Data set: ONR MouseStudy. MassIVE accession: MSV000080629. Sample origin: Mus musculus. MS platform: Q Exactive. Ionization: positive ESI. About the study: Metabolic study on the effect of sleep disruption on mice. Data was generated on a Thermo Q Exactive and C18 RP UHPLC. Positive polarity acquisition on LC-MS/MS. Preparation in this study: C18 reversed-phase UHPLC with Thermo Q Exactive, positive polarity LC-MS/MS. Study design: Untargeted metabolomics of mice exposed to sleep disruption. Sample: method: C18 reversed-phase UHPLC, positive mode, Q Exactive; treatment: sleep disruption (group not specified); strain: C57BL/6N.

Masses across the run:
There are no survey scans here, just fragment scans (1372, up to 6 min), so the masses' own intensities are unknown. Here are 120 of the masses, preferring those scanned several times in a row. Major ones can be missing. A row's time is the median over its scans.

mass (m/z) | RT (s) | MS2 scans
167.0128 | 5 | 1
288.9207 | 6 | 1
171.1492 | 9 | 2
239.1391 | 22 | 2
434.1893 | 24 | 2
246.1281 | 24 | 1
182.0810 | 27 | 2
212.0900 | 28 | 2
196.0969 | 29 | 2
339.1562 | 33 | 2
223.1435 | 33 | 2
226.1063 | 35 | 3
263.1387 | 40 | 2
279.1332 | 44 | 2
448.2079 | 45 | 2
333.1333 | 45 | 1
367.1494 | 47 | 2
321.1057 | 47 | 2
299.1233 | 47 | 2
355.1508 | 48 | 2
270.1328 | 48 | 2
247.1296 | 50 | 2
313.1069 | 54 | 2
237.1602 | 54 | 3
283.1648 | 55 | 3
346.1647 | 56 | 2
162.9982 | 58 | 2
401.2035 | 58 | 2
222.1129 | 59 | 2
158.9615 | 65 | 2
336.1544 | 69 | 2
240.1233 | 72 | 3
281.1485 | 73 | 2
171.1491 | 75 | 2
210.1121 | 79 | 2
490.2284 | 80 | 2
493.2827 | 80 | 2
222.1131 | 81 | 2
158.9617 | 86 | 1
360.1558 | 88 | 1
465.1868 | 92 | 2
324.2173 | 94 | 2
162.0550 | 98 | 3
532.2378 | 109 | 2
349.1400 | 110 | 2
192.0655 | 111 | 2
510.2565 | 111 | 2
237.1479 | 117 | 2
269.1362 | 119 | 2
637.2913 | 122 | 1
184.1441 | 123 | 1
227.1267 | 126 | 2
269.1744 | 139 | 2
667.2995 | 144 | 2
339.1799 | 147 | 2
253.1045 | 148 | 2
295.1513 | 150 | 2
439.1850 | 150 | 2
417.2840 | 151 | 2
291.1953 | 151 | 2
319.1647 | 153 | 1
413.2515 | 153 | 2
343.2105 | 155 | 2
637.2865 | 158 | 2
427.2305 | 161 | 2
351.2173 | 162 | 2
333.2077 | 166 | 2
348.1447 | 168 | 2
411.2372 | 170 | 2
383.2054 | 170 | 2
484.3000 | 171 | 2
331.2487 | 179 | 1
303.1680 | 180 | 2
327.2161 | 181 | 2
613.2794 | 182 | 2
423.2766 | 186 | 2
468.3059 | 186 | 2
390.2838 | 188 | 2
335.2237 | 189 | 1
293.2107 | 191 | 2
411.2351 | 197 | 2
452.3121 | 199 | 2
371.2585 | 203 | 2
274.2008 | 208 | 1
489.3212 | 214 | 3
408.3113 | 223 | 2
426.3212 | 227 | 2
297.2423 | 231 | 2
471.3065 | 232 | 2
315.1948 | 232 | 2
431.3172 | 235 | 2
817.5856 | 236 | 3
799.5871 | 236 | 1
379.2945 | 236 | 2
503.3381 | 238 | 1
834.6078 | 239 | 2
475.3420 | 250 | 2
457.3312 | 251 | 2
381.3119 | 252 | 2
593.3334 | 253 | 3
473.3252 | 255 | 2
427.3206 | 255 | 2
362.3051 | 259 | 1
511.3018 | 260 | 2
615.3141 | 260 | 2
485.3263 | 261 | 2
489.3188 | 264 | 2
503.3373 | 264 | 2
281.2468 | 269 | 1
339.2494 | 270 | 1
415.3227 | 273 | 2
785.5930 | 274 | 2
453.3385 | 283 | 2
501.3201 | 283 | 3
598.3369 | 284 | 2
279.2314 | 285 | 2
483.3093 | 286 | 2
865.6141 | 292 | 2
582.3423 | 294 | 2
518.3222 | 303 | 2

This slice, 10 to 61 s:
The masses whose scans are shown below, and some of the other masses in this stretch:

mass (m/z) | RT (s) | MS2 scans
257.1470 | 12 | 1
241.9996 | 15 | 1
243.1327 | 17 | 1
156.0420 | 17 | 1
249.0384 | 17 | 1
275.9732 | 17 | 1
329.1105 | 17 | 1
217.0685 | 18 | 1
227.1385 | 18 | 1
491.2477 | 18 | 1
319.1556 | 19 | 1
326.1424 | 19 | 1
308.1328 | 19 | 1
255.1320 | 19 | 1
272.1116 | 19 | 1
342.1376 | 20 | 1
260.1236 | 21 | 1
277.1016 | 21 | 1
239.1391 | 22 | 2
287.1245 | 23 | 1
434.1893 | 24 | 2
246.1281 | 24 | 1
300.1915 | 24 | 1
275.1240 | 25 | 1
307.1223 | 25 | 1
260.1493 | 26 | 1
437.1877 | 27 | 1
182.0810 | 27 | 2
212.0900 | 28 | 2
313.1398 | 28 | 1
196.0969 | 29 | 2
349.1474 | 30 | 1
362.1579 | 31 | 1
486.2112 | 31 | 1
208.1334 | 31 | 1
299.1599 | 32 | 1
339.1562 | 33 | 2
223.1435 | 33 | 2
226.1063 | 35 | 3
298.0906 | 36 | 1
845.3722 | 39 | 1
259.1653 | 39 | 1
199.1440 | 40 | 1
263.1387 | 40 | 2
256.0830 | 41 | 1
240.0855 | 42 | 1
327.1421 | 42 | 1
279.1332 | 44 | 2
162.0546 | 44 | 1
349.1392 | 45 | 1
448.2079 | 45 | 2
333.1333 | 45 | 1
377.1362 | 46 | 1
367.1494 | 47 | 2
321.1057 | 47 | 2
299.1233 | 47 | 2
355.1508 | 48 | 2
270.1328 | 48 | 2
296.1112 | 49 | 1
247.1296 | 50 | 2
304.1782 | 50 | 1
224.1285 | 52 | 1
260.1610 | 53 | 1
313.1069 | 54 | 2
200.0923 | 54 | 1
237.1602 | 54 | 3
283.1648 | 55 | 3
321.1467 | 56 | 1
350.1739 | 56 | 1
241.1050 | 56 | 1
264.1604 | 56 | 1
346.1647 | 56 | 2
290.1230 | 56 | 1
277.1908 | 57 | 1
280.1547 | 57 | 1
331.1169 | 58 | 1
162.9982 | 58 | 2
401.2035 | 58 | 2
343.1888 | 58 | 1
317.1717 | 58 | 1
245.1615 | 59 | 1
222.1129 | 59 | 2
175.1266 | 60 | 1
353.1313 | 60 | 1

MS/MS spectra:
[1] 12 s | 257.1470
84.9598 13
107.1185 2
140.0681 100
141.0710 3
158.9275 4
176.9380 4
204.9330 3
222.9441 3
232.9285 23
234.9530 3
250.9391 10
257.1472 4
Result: Composition C10H22N2NaO4+; not identified further. Confidence 0.96.

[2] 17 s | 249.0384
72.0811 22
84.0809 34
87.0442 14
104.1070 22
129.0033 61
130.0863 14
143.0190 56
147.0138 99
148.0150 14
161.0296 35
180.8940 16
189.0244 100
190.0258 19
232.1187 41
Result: Low-mass fragments fit 87.0442 C4H7O2+, 72.0811 C4H10N+.

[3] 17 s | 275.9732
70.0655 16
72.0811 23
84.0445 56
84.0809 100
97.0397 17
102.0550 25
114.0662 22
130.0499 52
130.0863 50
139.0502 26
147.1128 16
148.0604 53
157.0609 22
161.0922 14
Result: Low-mass fragments fit 72.0811 C4H10N+, 70.0655 C4H8N+. Often a marker: 70.0655 (proline immonium); isomers are possible.

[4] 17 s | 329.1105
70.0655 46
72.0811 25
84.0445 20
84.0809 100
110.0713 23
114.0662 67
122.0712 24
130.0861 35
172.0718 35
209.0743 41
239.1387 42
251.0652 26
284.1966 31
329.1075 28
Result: Low-mass fragments fit 122.0712 C6H8N3+, 114.0662 C4H8N3O+, 84.0809 C5H10N+, 72.0811 C4H10N+, 70.0655 C4H8N+. Often a marker: 84.0809 (lysine or pipecolate immonium), 70.0655 (proline immonium); isomers are possible.

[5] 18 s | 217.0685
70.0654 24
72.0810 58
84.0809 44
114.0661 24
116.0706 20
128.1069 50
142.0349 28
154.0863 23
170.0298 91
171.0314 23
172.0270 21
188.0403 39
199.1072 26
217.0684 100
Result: Low-mass fragments fit 114.0661 C4H8N3O+, 70.0654 C4H8N+. Often a marker: 70.0654 (proline immonium); isomers are possible.

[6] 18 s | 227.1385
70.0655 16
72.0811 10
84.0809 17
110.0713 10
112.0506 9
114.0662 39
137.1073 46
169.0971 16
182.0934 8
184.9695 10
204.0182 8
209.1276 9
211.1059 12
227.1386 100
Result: Mass differences fit H2O to 209.1276. C11H19N2O3+; most likely C11H18N2O3 as [M+H]+. No structure assigned. A better scan would help confirm this. Confidence 0.90.

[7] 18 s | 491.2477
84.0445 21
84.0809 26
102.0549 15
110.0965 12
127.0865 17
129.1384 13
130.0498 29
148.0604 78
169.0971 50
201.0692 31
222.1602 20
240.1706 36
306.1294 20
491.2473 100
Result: Low-mass fragments fit 130.0498 C5H8NO3+, 129.1384 C7H17N2+, 102.0549 C4H8NO2+, 84.0809 C5H10N+, 84.0445 C4H6NO+. Often a marker: 84.0809 (lysine or pipecolate immonium), 84.0445 (glutamate or glutamine fragment); isomers are possible.

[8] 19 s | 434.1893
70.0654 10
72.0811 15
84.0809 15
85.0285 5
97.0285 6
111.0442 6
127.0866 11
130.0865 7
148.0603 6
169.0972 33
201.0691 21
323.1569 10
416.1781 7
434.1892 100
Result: Mass differences fit H2O to 416.1781. Assigned product ions: 169.0972 C8H13N2O2+, 84.0809 C5H10N+. C17H32N5O4S2+; most likely C17H31N5O4S2 as [M+H]+. No structure assigned. Confidence 0.84.

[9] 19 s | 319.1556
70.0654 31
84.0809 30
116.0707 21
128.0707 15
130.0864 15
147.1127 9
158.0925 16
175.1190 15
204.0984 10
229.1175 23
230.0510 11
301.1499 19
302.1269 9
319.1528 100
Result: Low-mass fragments fit 116.0707 C5H10NO2+, 84.0809 C5H10N+, 70.0654 C4H8N+. Often a marker: 84.0809 (lysine or pipecolate immonium), 70.0654 (proline immonium); isomers are possible.

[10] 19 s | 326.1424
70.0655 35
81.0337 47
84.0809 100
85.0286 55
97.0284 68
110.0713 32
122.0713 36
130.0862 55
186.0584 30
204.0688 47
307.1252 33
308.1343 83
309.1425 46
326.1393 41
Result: C12H24NO9+; most likely C12H23NO9 as [M+H]+. No structure assigned. Confidence 0.92.

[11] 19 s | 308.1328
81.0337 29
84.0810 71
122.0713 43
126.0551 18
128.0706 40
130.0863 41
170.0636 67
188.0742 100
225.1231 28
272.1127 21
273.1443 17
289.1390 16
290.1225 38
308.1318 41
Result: Appears at about the same time as scan 10, and the two masses fit one molecule, C12H23NO9, as [M+H]+ there and [M+H-H2O]+ here. The ion is then C12H22NO8+.

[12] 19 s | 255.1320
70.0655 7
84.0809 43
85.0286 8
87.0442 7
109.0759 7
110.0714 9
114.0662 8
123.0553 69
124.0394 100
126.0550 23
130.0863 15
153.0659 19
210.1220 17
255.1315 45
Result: C10H20N2NaO4+; most likely C10H20N2O4 as [M+Na]+. No structure assigned. Another ion of the same compound would help confirm this. Confidence 0.73.

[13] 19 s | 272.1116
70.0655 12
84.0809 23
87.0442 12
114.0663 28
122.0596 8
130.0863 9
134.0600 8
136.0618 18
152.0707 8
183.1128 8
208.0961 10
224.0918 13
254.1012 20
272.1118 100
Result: Mass differences fit H2O to 254.1012, CH2O2 + H2O to 208.0961. Best ion formula, uncertain: C10H19NNaO6+. Another ion of the same compound would help confirm this. Confidence 0.89.

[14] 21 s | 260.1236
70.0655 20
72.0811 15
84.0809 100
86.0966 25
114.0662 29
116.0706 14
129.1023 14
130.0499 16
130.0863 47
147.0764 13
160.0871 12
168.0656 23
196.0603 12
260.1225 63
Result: Best ion formula, uncertain: C10H18N3O5+. Confidence 0.70.

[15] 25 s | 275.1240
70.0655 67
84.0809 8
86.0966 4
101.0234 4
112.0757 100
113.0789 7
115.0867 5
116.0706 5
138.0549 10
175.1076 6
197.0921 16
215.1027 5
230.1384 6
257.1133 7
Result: C11H19N2O6+; most likely C11H18N2O6 as [M+H]+. No structure assigned. Confidence 0.96.
Possible structures for C11H18N2O6 [M+H]+ (probability): 19% CC(=O)NCCCC(NC(=O)CCC(=O)O)C(=O)O (in silico) | 5% CC(=O)NC(CCCNC(=O)CCC(=O)O)C(=O)O (in silico) | 76% something else

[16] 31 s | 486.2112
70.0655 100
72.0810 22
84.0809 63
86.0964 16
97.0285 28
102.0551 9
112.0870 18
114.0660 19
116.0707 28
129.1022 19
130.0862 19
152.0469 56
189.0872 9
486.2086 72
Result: Low-mass fragments fit 116.0707 C5H10NO2+, 97.0285 C5H5O2+, 84.0809 C5H10N+, 72.0810 C4H10N+, 70.0655 C4H8N+. Often a marker: 84.0809 (lysine or pipecolate immonium), 70.0655 (proline immonium); isomers are possible. Candidate ion formulas, none certain: C18H36N3O10S+ 0.25.

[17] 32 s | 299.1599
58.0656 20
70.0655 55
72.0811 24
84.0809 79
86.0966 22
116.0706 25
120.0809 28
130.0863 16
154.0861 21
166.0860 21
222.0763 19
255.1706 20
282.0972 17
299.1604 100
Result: Best ion formula, uncertain: C14H23N2O5+. Another ion of the same compound would help confirm this. Confidence 0.87.

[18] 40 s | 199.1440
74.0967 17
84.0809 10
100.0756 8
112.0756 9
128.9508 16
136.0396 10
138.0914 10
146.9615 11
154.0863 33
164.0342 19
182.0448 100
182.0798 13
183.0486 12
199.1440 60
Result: Mass differences fit C2H7N to 154.0863. Best ion formula, uncertain: C10H19N2O2+. Some main peaks are unassigned, so the spectrum may be mixed.

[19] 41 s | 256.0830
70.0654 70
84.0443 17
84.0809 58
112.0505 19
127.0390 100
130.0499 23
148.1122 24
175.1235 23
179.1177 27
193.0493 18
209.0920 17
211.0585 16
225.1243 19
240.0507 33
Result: Fragment formulas: 127.0390 C6H7O3+, 84.0809 C5H10N+, 70.0654 C4H8N+. C11H14NO6+; most likely C11H13NO6 as [M+H]+. No structure assigned. Confidence 0.77.

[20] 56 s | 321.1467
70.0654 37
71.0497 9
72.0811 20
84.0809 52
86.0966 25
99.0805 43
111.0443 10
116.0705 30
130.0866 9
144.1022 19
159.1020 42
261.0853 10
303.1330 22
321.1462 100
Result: Low-mass fragments fit 159.1020 C8H15O3+, 116.0705 C5H10NO2+, 99.0805 C6H11O+, 84.0809 C5H10N+, 70.0654 C4H8N+. Often a marker: 84.0809 (lysine or pipecolate immonium), 70.0654 (proline immonium); isomers are possible. Candidate ion formulas, none certain: C13H25N2O5S+ 0.32.

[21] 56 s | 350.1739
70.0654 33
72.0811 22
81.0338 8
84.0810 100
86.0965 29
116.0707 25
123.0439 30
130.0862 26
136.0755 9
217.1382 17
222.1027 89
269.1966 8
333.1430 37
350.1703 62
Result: Low-mass fragments fit 116.0707 C5H10NO2+, 86.0965 C5H12N+, 84.0810 C5H10N+, 72.0811 C4H10N+, 70.0654 C4H8N+. Often a marker: 86.0965 (leucine or isoleucine immonium), 84.0810 (lysine or pipecolate immonium), 70.0654 (proline immonium); isomers are possible.

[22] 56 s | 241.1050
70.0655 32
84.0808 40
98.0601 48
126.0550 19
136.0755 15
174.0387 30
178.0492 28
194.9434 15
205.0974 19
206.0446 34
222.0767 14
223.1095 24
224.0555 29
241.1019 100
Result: Low-mass fragments fit 98.0601 C5H8NO+, 84.0808 C5H10N+, 70.0655 C4H8N+. Often a marker: 84.0808 (lysine or pipecolate immonium), 70.0655 (proline immonium); isomers are possible.

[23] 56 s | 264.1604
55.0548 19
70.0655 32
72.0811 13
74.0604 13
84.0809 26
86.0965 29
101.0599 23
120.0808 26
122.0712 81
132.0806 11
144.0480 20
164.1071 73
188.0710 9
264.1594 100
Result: Composition C15H22NO3+; not identified further. Confidence 0.93.

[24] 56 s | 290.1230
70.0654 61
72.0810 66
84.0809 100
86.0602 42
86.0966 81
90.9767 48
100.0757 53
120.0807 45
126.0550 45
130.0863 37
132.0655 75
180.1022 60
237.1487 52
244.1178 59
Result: Mass differences fit CH2O2 to 244.1178. C12H20NO7+; most likely C12H19NO7 as [M+H]+. No structure assigned. A better scan would help confirm this. Confidence 0.75.

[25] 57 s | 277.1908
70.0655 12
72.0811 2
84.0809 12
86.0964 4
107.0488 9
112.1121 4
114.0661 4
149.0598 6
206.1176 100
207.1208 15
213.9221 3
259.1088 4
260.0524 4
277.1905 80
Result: Peaks explained: 206.1176 C12H16NO2+, 84.0809 C5H10N+. Best ion formula, uncertain: C16H25N2O2+. Confidence 0.66.

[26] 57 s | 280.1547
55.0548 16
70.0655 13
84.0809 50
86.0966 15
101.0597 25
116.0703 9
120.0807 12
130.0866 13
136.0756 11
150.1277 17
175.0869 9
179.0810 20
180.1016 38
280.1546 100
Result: Best ion formula, uncertain: C15H22NO4+. A better scan would help confirm this. Confidence 0.71.

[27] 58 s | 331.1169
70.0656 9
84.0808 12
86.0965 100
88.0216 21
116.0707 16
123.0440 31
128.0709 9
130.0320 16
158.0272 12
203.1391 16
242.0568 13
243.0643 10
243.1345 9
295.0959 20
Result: Mass differences fit 2 H2O to 295.0959. Low-mass fragments fit 128.0709 C6H10NO2+, 116.0707 C5H10NO2+, 86.0965 C5H12N+, 84.0808 C5H10N+, 70.0656 C4H8N+. Often a marker: 86.0965 (leucine or isoleucine immonium); isomers are possible.

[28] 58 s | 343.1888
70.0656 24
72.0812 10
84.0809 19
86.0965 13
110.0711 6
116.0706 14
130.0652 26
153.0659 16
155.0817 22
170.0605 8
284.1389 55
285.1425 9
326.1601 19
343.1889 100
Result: Tentatively NC(N)=NCCCC1NC(=O)C(Cc2c[nH]c3ccccc23)NC1=O or a related isomer (C17H22N6O2, [M+H]+). Confidence 0.52. Class: Indoles and derivatives.

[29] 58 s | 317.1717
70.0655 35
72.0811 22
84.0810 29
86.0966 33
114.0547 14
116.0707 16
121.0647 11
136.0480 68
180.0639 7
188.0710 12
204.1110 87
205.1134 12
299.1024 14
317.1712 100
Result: Assigned product ions: 86.0966 C5H12N+, 84.0810 C5H10N+, 70.0655 C4H8N+. Best ion formula, uncertain: C14H25N2O6+. Confidence 0.50.

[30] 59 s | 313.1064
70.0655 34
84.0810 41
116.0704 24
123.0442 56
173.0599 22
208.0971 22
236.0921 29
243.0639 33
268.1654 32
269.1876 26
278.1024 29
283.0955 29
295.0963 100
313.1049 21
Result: Mass differences fit H2O to 295.0963, CH2O to 283.0955. Low-mass fragments fit 123.0442 C7H7O2+, 116.0704 C5H10NO2+, 84.0810 C5H10N+, 70.0655 C4H8N+. Often a marker: 84.0810 (lysine or pipecolate immonium), 70.0655 (proline immonium); isomers are possible. Candidate ion formulas, none certain: C13H18ClN4O3+ 0.17.

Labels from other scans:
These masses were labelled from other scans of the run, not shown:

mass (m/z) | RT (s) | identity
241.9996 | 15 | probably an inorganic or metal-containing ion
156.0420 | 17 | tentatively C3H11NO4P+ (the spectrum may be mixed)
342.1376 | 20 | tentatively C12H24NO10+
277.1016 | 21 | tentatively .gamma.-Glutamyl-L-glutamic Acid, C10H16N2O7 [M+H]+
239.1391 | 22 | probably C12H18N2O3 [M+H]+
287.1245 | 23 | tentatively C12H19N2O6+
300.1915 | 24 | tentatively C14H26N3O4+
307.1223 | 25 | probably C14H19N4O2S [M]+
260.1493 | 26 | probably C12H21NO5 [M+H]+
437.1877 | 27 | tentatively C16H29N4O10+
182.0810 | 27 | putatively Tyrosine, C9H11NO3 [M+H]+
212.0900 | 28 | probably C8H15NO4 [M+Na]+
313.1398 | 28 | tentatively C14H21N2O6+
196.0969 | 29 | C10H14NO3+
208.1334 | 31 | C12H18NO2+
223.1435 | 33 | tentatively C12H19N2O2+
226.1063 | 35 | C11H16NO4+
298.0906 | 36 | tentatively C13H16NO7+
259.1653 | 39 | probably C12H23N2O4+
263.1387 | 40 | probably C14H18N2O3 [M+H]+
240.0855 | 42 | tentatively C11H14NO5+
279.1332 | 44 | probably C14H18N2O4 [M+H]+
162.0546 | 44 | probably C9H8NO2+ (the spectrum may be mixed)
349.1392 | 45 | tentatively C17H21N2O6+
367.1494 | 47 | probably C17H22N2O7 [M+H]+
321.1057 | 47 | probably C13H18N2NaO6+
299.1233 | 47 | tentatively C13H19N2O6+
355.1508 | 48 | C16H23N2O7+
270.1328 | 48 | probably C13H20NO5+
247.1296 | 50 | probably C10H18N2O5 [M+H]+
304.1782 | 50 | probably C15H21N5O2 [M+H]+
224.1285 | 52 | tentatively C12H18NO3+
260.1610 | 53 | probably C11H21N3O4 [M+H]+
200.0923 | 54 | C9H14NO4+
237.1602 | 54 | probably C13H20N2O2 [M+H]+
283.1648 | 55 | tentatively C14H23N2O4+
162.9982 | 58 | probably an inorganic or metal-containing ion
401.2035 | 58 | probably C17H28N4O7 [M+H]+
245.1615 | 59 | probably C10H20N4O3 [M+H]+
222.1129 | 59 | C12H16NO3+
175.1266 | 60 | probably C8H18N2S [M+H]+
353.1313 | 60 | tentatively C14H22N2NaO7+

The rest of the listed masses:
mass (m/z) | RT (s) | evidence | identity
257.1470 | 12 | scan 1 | C10H22N2NaO4+
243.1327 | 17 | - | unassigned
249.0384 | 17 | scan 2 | unassigned
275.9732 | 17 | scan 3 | unassigned
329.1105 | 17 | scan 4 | unassigned
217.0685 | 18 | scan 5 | unassigned
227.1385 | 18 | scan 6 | probably C11H18N2O3 [M+H]+
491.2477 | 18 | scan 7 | unassigned
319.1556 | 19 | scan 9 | unassigned
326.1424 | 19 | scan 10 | probably C12H23NO9 [M+H]+
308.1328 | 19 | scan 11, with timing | probably [M+H-H2O]+ of the molecule that gives 326.1424 (C12H23NO9)
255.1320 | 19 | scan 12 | probably C10H20N2O4 [M+Na]+
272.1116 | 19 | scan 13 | tentatively C10H19NNaO6+
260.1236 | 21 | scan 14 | tentatively C10H18N3O5+
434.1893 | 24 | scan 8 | probably C17H31N5O4S2 [M+H]+
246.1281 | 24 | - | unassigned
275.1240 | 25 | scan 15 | probably C11H18N2O6 [M+H]+
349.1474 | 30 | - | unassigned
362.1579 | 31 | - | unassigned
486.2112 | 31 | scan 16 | unassigned
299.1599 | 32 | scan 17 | tentatively C14H23N2O5+
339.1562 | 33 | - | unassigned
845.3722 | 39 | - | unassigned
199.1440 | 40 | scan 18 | tentatively C10H19N2O2+ (the spectrum may be mixed)
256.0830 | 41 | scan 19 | probably C11H13NO6 [M+H]+
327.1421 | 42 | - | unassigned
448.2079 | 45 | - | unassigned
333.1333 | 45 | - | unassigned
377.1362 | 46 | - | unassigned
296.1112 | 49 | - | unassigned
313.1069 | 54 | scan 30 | unassigned
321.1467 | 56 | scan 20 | unassigned
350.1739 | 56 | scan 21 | unassigned
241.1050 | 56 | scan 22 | unassigned
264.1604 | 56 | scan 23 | C15H22NO3+
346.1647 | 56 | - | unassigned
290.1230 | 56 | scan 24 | probably C12H19NO7 [M+H]+
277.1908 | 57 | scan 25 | tentatively C16H25N2O2+
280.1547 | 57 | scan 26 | tentatively C15H22NO4+
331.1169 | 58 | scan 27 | unassigned
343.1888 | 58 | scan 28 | tentatively NC(N)=NCCCC1NC(=O)C(Cc2c[nH]c3ccccc23)NC1=O or an isomer, C17H22N6O2 [M+H]+
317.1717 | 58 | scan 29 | tentatively C14H25N2O6+

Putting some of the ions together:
- At 19 s, 2 masses probably come from one molecule, C12H23NO9: 326.1424 [M+H]+ and 308.1328 [M+H-H2O]+.